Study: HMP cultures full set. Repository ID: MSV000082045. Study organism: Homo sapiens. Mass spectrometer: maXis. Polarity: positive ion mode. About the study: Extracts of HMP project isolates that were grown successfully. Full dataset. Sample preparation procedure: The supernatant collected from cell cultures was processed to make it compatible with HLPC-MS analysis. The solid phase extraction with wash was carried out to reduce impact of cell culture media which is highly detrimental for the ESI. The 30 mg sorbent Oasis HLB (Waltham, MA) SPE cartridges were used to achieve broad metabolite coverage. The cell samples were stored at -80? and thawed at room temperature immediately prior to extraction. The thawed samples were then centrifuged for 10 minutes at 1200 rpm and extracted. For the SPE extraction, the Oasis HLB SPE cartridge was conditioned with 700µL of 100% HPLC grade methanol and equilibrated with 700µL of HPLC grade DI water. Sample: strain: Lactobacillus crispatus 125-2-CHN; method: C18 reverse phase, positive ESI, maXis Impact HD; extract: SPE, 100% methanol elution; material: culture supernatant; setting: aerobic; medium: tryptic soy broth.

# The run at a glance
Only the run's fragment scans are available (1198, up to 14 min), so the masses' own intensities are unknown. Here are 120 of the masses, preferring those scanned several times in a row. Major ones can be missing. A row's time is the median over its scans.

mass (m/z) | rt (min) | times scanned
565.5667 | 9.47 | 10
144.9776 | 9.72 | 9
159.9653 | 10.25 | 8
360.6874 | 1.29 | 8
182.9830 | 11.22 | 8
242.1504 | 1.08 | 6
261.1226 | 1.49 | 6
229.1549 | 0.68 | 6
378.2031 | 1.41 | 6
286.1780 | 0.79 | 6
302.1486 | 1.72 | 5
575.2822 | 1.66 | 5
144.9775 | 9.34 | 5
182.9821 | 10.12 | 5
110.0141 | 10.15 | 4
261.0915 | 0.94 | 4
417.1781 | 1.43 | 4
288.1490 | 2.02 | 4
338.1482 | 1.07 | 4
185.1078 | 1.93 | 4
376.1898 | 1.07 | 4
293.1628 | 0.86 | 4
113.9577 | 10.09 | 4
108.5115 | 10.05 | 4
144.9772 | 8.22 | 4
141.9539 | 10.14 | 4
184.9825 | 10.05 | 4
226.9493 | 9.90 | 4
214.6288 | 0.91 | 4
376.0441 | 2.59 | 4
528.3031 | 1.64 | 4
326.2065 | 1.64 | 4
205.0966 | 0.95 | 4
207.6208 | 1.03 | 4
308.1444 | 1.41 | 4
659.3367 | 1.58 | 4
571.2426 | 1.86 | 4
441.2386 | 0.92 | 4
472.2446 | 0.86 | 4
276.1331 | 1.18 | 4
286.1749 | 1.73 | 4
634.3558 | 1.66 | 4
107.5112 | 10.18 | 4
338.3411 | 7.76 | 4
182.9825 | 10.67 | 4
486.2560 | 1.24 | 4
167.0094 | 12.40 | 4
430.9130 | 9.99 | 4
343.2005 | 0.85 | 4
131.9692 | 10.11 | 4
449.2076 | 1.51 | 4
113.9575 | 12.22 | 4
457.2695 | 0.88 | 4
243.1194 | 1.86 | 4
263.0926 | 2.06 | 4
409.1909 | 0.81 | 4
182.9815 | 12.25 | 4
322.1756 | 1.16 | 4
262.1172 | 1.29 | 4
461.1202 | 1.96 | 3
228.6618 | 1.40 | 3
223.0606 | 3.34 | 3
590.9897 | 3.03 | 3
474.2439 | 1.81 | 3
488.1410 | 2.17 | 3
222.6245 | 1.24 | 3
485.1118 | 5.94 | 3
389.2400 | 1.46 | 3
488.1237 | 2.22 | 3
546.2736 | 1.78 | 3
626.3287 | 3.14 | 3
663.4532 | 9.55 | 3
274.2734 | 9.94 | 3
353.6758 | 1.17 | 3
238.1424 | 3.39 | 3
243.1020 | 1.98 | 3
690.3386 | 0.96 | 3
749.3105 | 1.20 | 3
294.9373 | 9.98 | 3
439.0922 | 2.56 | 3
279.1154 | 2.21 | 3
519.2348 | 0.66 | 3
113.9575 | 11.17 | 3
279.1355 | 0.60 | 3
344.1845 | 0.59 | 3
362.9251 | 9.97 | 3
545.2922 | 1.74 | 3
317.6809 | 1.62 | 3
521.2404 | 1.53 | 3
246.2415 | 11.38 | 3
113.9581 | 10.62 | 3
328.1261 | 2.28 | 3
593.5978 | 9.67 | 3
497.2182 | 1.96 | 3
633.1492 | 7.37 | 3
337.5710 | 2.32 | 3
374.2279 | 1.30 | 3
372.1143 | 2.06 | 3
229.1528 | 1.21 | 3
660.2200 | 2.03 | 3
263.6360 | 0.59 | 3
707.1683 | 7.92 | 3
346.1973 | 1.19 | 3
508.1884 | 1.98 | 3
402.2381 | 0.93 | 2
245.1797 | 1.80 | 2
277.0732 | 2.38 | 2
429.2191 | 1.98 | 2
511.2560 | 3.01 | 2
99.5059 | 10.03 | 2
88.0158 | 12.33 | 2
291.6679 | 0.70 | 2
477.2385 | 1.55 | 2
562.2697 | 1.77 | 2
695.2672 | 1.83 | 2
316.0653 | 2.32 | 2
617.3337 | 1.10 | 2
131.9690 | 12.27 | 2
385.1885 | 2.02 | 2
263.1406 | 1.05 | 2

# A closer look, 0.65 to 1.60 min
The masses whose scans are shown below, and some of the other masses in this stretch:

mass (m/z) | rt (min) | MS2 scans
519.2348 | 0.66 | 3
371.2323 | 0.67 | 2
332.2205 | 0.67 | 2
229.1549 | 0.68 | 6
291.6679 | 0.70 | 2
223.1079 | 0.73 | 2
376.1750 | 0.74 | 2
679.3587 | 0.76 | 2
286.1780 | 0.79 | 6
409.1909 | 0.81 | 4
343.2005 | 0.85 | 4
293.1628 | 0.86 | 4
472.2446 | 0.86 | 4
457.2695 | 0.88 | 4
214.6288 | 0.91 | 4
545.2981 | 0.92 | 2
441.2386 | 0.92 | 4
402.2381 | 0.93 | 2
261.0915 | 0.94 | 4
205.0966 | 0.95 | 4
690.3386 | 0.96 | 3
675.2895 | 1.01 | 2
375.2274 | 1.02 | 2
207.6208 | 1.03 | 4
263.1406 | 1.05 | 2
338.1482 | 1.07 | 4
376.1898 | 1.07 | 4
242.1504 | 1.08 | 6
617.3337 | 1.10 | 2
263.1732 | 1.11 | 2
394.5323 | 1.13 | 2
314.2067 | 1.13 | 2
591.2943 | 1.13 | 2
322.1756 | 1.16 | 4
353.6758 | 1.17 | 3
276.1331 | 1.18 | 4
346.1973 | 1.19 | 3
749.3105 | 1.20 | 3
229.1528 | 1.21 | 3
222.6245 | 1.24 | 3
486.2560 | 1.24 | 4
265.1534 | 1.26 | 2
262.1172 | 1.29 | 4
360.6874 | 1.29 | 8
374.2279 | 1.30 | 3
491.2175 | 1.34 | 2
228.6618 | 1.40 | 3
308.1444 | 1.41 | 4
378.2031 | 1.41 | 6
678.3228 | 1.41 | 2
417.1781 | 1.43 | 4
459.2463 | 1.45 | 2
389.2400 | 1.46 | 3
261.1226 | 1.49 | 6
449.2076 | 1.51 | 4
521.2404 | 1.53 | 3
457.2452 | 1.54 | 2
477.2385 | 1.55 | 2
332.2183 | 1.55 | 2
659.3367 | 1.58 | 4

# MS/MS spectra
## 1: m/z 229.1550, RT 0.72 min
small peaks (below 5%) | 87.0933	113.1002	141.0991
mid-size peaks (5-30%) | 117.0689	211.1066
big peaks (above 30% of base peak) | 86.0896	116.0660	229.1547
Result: C11H21N2O3+; most likely C11H20N2O3 as [M+H]+. No structure assigned. Some main peaks are unassigned, so the spectrum may be mixed.

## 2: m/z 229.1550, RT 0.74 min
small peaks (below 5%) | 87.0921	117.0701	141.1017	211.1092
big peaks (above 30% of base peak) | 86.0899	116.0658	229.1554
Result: Tentative composition C11H21N2O3+. This scan alone may not settle the call. Some main peaks are unassigned, so the spectrum may be mixed.

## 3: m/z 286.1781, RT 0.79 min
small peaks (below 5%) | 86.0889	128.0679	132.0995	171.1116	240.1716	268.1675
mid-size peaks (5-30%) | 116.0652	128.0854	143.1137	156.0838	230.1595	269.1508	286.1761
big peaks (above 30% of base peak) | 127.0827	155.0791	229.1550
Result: The ion is C13H24N3O4+. This scan alone may not settle the call.

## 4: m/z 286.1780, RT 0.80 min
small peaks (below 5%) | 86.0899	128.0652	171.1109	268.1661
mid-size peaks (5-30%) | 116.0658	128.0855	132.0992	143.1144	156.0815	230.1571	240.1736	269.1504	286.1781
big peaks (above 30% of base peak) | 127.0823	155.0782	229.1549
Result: The ion is C13H24N3O4+. This scan alone may not settle the call. Some main peaks are unassigned, so the spectrum may be mixed.

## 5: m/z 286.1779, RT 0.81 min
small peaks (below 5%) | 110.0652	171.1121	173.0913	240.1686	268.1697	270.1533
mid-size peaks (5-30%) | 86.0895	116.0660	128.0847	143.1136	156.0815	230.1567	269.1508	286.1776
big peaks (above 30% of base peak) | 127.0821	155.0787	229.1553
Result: The ion is C13H24N3O4+. This scan alone may not settle the call. Some main peaks are unassigned, so the spectrum may be mixed.

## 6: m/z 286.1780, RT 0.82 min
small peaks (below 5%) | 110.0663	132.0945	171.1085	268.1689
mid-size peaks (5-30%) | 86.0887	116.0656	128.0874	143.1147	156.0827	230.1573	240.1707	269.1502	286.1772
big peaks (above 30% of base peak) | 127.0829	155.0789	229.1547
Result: The ion is C13H24N3O4+. This scan alone may not settle the call.

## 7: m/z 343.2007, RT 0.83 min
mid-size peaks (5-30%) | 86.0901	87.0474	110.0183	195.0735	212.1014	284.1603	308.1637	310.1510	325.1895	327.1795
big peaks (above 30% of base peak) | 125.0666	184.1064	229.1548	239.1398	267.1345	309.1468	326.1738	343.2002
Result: Precursor loses NH3 to 326.1738, H2O to 325.1895, H2O + NH3 to 308.1637.

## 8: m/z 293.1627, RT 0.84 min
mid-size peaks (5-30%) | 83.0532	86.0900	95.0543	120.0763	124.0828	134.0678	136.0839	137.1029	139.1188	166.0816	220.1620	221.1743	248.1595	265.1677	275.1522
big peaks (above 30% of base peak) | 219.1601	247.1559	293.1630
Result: Precursor loses H2O to 275.1522, CO to 265.1677, CH2O2 to 247.1559.

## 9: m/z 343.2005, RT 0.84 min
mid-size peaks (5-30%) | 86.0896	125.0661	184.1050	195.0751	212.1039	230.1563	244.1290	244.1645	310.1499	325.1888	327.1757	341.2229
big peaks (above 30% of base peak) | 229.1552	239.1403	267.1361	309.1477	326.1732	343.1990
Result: Precursor loses NH3 to 326.1732, H2O to 325.1888.

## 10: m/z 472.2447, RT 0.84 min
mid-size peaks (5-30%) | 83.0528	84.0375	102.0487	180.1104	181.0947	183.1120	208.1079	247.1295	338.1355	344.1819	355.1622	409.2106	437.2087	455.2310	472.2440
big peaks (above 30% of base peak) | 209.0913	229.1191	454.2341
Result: Precursor loses H2O to 454.2341. Formula candidates: C25H34N3O6+ 0.61. The first would be C25H33N3O6 as [M+H]+. If C25H34N3O6+: assigned ions: 454.2341 C25H32N3O5+, 437.2087 C25H29N2O5+, 409.2106 C24H29N2O4+, 355.1622 C20H23N2O4+, 247.1295 C10H19N2O5+, 229.1191 C10H17N2O4+, 209.0913 C10H13N2O3+, 208.1079 C10H14N3O2+, 183.1120 C9H15N2O2+.

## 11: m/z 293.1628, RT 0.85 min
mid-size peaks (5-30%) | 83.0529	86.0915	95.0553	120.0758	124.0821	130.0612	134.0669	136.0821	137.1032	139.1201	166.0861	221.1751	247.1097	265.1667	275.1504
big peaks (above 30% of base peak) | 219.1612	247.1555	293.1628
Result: Precursor loses H2O to 275.1504, CO to 265.1667, CH2O2 to 247.1555, C2H2O3 to 219.1612. Formula candidates: C14H21N4O3+ 0.48.

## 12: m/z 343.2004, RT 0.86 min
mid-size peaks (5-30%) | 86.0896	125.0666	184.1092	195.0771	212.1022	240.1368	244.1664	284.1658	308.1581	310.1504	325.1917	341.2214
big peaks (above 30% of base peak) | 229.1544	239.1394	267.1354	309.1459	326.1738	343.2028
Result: Precursor loses NH3 to 326.1738. Formula candidates: C20H27N2O3+ 0.80. The first would be C20H26N2O3 as [M+H]+. If C20H27N2O3+: fragments: 326.1738 C20H24NO3+, 325.1917 C20H25N2O2+, 284.1658 C18H22NO2+, 267.1354 C18H19O2+, 240.1368 C16H18NO+, 239.1394 C12H19N2O3+, 229.1544 C11H21N2O3+, 195.0771 C9H11N2O3+.

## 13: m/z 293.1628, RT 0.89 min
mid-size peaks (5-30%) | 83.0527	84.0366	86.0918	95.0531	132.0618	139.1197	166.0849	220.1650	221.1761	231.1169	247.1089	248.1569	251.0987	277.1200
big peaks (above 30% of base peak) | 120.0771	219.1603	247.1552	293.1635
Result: Precursor loses CH2O2 to 247.1552.

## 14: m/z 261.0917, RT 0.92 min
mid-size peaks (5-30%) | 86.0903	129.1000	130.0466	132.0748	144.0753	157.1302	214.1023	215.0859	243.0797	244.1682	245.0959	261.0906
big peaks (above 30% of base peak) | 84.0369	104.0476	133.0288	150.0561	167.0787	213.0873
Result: Precursor loses CH2O2 to 215.0859, CH4S to 213.0873.

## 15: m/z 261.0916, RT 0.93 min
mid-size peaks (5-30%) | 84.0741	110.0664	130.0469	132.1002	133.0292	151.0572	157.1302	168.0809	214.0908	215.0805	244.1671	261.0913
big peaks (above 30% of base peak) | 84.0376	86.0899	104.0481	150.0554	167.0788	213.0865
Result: Tentative composition C10H17N2O4S+. The call may need more than this one scan. Some main peaks are unassigned, so the spectrum may be mixed.

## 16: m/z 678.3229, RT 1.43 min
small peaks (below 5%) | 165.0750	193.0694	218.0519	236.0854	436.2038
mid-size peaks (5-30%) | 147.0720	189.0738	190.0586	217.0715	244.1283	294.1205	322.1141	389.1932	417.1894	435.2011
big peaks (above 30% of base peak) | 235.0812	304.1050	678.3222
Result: Tentative composition C29H44N9O10+.
Peak assignments:
- 165.0750 C6H13O5+
- 193.0694 C7H13O6+
- 678.3222 C29H44N9O10+ precursor

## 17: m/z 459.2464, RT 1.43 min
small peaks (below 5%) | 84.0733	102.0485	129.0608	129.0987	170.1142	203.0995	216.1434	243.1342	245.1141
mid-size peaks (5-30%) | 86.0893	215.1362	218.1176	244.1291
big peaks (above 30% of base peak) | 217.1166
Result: Tentative composition C20H35N4O8+. This scan alone may not settle the call.
Peak assignments:
- 217.1166 C9H17N2O4+
- 243.1342 C11H19N2O4+
- 244.1291 C10H18N3O4+
- 245.1141 C10H17N2O5+

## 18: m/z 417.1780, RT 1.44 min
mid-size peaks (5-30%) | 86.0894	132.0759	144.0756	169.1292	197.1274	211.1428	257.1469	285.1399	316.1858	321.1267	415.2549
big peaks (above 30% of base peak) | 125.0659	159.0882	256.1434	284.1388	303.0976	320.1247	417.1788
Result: Likely O=C(O)CC(NC(=O)C(Cc1c[nH]c2ccccc12)NC(=O)C1CCCN1)C(=O)O or a close isomer (C20H24N4O6, [M+H]+).
Peak assignments:
- 132.0759 C4H10N3O2+
- 144.0756 C5H10N3O2+
- 159.0882 C5H11N4O2+
- 197.1274 C10H17N2O2+
- 211.1428 C11H19N2O2+
- 256.1434 C15H18N3O+
- 284.1388 C16H18N3O2+
- 303.0976 C15H15N2O5+
- 417.1788 C20H25N4O6+ precursor

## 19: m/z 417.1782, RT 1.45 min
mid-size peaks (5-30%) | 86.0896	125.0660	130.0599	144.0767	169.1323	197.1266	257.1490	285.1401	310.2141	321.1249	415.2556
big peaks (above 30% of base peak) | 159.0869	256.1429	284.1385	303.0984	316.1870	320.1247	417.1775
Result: Likely O=C(O)CC(NC(=O)C(Cc1c[nH]c2ccccc12)NC(=O)C1CCCN1)C(=O)O or a close isomer (C20H24N4O6, [M+H]+).
Peak assignments:
- 130.0599 C4H8N3O2+
- 144.0767 C5H10N3O2+
- 159.0869 C5H11N4O2+
- 169.1323 C9H17N2O+
- 197.1266 C10H17N2O2+
- 256.1429 C15H18N3O+
- 284.1385 C16H18N3O2+
- 303.0984 C15H15N2O5+
- 316.1870 C17H24N4O2+•
- 321.1249 C19H17N2O3+
- 417.1775 C20H25N4O6+ precursor

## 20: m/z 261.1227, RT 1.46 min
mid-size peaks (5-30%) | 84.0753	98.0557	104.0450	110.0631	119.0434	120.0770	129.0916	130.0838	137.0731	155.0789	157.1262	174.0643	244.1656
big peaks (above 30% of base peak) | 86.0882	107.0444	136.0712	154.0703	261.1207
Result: Tentative composition C14H17N2O3+. Possibly formed in the source. Some main peaks are unassigned, so the spectrum may be mixed.

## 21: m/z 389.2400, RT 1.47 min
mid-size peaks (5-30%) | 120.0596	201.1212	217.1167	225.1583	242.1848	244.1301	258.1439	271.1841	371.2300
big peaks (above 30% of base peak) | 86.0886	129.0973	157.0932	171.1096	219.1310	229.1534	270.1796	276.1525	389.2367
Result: Precursor loses H2O to 371.2300.

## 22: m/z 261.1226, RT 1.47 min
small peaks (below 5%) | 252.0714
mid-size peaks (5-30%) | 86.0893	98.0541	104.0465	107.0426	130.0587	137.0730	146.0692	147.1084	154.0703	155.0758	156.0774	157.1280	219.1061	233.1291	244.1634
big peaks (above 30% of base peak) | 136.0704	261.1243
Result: Tentative composition C14H17N2O3+. Possibly formed in the source. Some main peaks are unassigned, so the spectrum may be mixed.

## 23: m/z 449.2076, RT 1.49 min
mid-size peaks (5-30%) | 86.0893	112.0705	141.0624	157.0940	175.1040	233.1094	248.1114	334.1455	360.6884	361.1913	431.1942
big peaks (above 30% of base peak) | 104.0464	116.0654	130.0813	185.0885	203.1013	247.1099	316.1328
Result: [M+H]+ of C18H32N4O7S; a weak lead is CSCCC(NC(=O)C(NC(=O)C(N)C(C)O)C(C)O)C(=O)N1CCCC1C(=O)O or something close to it. Class: Carboxylic acids and derivatives.
Peak assignments:
- 203.1013 C8H15N2O4+
- 233.1094 C13H17N2S+
- 247.1099 C10H19N2O3S+
- 316.1328 C13H22N3O4S+
- 361.1913 C15H29N4O4S+ (C3H4O3 lost)
- 431.1942 C18H31N4O6S+ (H2O lost)

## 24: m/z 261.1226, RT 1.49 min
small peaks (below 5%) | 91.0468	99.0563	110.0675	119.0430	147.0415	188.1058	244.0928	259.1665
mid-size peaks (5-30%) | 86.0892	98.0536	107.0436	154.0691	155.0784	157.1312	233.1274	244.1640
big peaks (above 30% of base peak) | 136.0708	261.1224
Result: Tentative composition C14H17N2O3+. This scan alone may not settle the call.

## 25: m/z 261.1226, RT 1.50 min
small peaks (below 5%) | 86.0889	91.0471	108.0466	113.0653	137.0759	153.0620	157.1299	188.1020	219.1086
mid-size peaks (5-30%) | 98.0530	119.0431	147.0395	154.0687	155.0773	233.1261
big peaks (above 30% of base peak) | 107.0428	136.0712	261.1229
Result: Tentative composition C14H17N2O3+. This scan alone may not settle the call. Some main peaks are unassigned, so the spectrum may be mixed.

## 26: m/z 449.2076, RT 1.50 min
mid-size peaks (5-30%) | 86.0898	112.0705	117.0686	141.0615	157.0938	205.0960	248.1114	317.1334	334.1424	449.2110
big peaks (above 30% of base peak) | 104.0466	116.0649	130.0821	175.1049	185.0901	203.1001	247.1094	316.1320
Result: [M+H]+ of C18H32N4O7S; a weak lead is CSCCC(NC(=O)C(NC(=O)C(N)C(C)O)C(C)O)C(=O)N1CCCC1C(=O)O or something close to it. Class: Carboxylic acids and derivatives.
Peak assignments:
- 185.0901 C8H13N2O3+
- 205.0960 C11H13N2O2+
- 247.1094 C10H19N2O3S+
- 316.1320 C13H22N3O4S+
- 334.1424 C13H24N3O5S+

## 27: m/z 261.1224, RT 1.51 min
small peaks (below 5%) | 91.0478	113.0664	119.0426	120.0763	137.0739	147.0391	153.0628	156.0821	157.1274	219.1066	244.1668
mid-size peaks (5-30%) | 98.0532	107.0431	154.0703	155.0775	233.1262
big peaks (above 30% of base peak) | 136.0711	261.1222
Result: Tentative composition C14H17N2O3+. This scan alone may not settle the call.

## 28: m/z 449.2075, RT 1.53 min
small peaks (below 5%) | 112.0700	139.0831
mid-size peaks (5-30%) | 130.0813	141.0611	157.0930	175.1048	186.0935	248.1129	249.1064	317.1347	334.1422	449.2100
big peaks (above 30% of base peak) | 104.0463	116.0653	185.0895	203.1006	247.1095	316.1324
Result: [M+H]+ of C18H32N4O7S; a weak lead is CSCCC(NC(=O)C(NC(=O)C(N)C(C)O)C(C)O)C(=O)N1CCCC1C(=O)O or something close to it.
Peak assignments:
- 203.1006 C8H15N2O4+
- 247.1095 C10H19N2O3S+
- 249.1064 C9H17N2O6+
- 316.1324 C13H22N3O4S+
- 334.1422 C13H24N3O5S+
- 449.2100 C18H33N4O7S+ precursor

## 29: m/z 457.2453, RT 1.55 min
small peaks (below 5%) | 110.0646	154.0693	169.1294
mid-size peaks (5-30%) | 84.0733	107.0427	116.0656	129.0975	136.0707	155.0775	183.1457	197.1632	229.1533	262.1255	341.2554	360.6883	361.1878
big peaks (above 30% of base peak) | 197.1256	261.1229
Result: [M+H]+ of C24H32N4O5; a weak lead is Mabetailiamide, CC(C)C1NC(=O)C2CCCN2C(=O)C(Cc2ccc(O)cc2)NC(=O)C2CCCN2C1=O or something close to it. Class: Carboxylic acids and derivatives.
Peak assignments:
- 136.0707 C3H10N3O3+
- 197.1632 C11H21N2O+
- 229.1533 C11H21N2O3+
- 261.1229 C14H17N2O3+
- 341.2554 C22H33N2O+

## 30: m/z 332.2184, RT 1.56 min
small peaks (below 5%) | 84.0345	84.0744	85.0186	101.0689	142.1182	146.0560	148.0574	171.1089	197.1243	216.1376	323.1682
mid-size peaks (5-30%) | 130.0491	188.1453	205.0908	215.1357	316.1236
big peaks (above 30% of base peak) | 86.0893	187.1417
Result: Tentative composition C15H30N3O5+. This scan alone may not settle the call.

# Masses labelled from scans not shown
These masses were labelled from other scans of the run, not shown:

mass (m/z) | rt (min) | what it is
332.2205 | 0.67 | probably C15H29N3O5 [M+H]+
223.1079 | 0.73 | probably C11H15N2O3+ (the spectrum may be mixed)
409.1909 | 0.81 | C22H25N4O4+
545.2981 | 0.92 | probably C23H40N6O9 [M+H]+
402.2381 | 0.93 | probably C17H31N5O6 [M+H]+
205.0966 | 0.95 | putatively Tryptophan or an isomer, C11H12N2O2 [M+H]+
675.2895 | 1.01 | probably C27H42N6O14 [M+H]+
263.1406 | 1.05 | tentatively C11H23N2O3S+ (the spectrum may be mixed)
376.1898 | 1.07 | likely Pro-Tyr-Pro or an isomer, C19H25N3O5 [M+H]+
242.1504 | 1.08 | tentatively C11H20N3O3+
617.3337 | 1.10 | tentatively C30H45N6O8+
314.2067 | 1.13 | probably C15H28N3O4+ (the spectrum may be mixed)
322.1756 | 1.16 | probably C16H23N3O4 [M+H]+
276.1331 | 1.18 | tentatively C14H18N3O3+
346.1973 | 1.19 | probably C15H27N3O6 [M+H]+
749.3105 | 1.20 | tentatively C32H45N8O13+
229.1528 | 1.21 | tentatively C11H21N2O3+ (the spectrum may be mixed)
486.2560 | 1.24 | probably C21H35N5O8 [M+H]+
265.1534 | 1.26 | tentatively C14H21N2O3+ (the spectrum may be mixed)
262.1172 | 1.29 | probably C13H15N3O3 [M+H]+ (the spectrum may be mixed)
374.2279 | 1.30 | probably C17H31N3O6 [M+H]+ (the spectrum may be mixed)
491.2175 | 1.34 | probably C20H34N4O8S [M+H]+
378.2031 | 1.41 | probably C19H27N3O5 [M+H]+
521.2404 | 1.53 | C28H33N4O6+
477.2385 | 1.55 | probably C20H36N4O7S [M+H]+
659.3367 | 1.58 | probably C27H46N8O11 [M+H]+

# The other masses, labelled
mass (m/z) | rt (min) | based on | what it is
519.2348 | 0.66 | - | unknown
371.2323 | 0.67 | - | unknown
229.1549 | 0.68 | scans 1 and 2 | probably C11H20N2O3 [M+H]+ (the spectrum may be mixed)
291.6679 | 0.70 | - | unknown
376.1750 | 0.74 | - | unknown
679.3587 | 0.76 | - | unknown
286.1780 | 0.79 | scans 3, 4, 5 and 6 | probably C13H24N3O4+
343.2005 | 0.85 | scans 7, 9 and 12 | unknown
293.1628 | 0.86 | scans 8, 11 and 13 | unknown
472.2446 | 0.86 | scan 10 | unknown
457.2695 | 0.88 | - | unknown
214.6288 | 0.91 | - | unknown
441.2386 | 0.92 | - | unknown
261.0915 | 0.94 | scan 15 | tentatively C10H17N2O4S+ (the spectrum may be mixed)
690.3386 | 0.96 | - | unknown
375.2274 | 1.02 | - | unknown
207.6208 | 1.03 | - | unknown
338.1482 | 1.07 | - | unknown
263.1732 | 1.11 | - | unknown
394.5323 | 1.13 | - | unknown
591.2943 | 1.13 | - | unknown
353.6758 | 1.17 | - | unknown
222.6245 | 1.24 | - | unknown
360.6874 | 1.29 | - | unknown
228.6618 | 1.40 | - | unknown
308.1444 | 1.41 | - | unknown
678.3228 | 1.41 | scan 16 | tentatively C29H44N9O10+
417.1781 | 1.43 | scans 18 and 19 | likely O=C(O)CC(NC(=O)C(Cc1c[nH]c2ccccc12)NC(=O)C1CCCN1)C(=O)O or an isomer, C20H24N4O6 [M+H]+
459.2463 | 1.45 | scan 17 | tentatively C20H35N4O8+
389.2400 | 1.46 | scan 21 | unknown
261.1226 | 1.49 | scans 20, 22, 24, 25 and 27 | tentatively C14H17N2O3+ (the spectrum may be mixed)
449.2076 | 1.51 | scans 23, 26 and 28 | tentatively CSCCC(NC(=O)C(NC(=O)C(N)C(C)O)C(C)O)C(=O)N1CCCC1C(=O)O or an isomer, C18H32N4O7S [M+H]+
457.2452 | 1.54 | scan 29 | tentatively Mabetailiamide or an isomer, C24H32N4O5 [M+H]+
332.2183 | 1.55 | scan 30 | tentatively C15H30N3O5+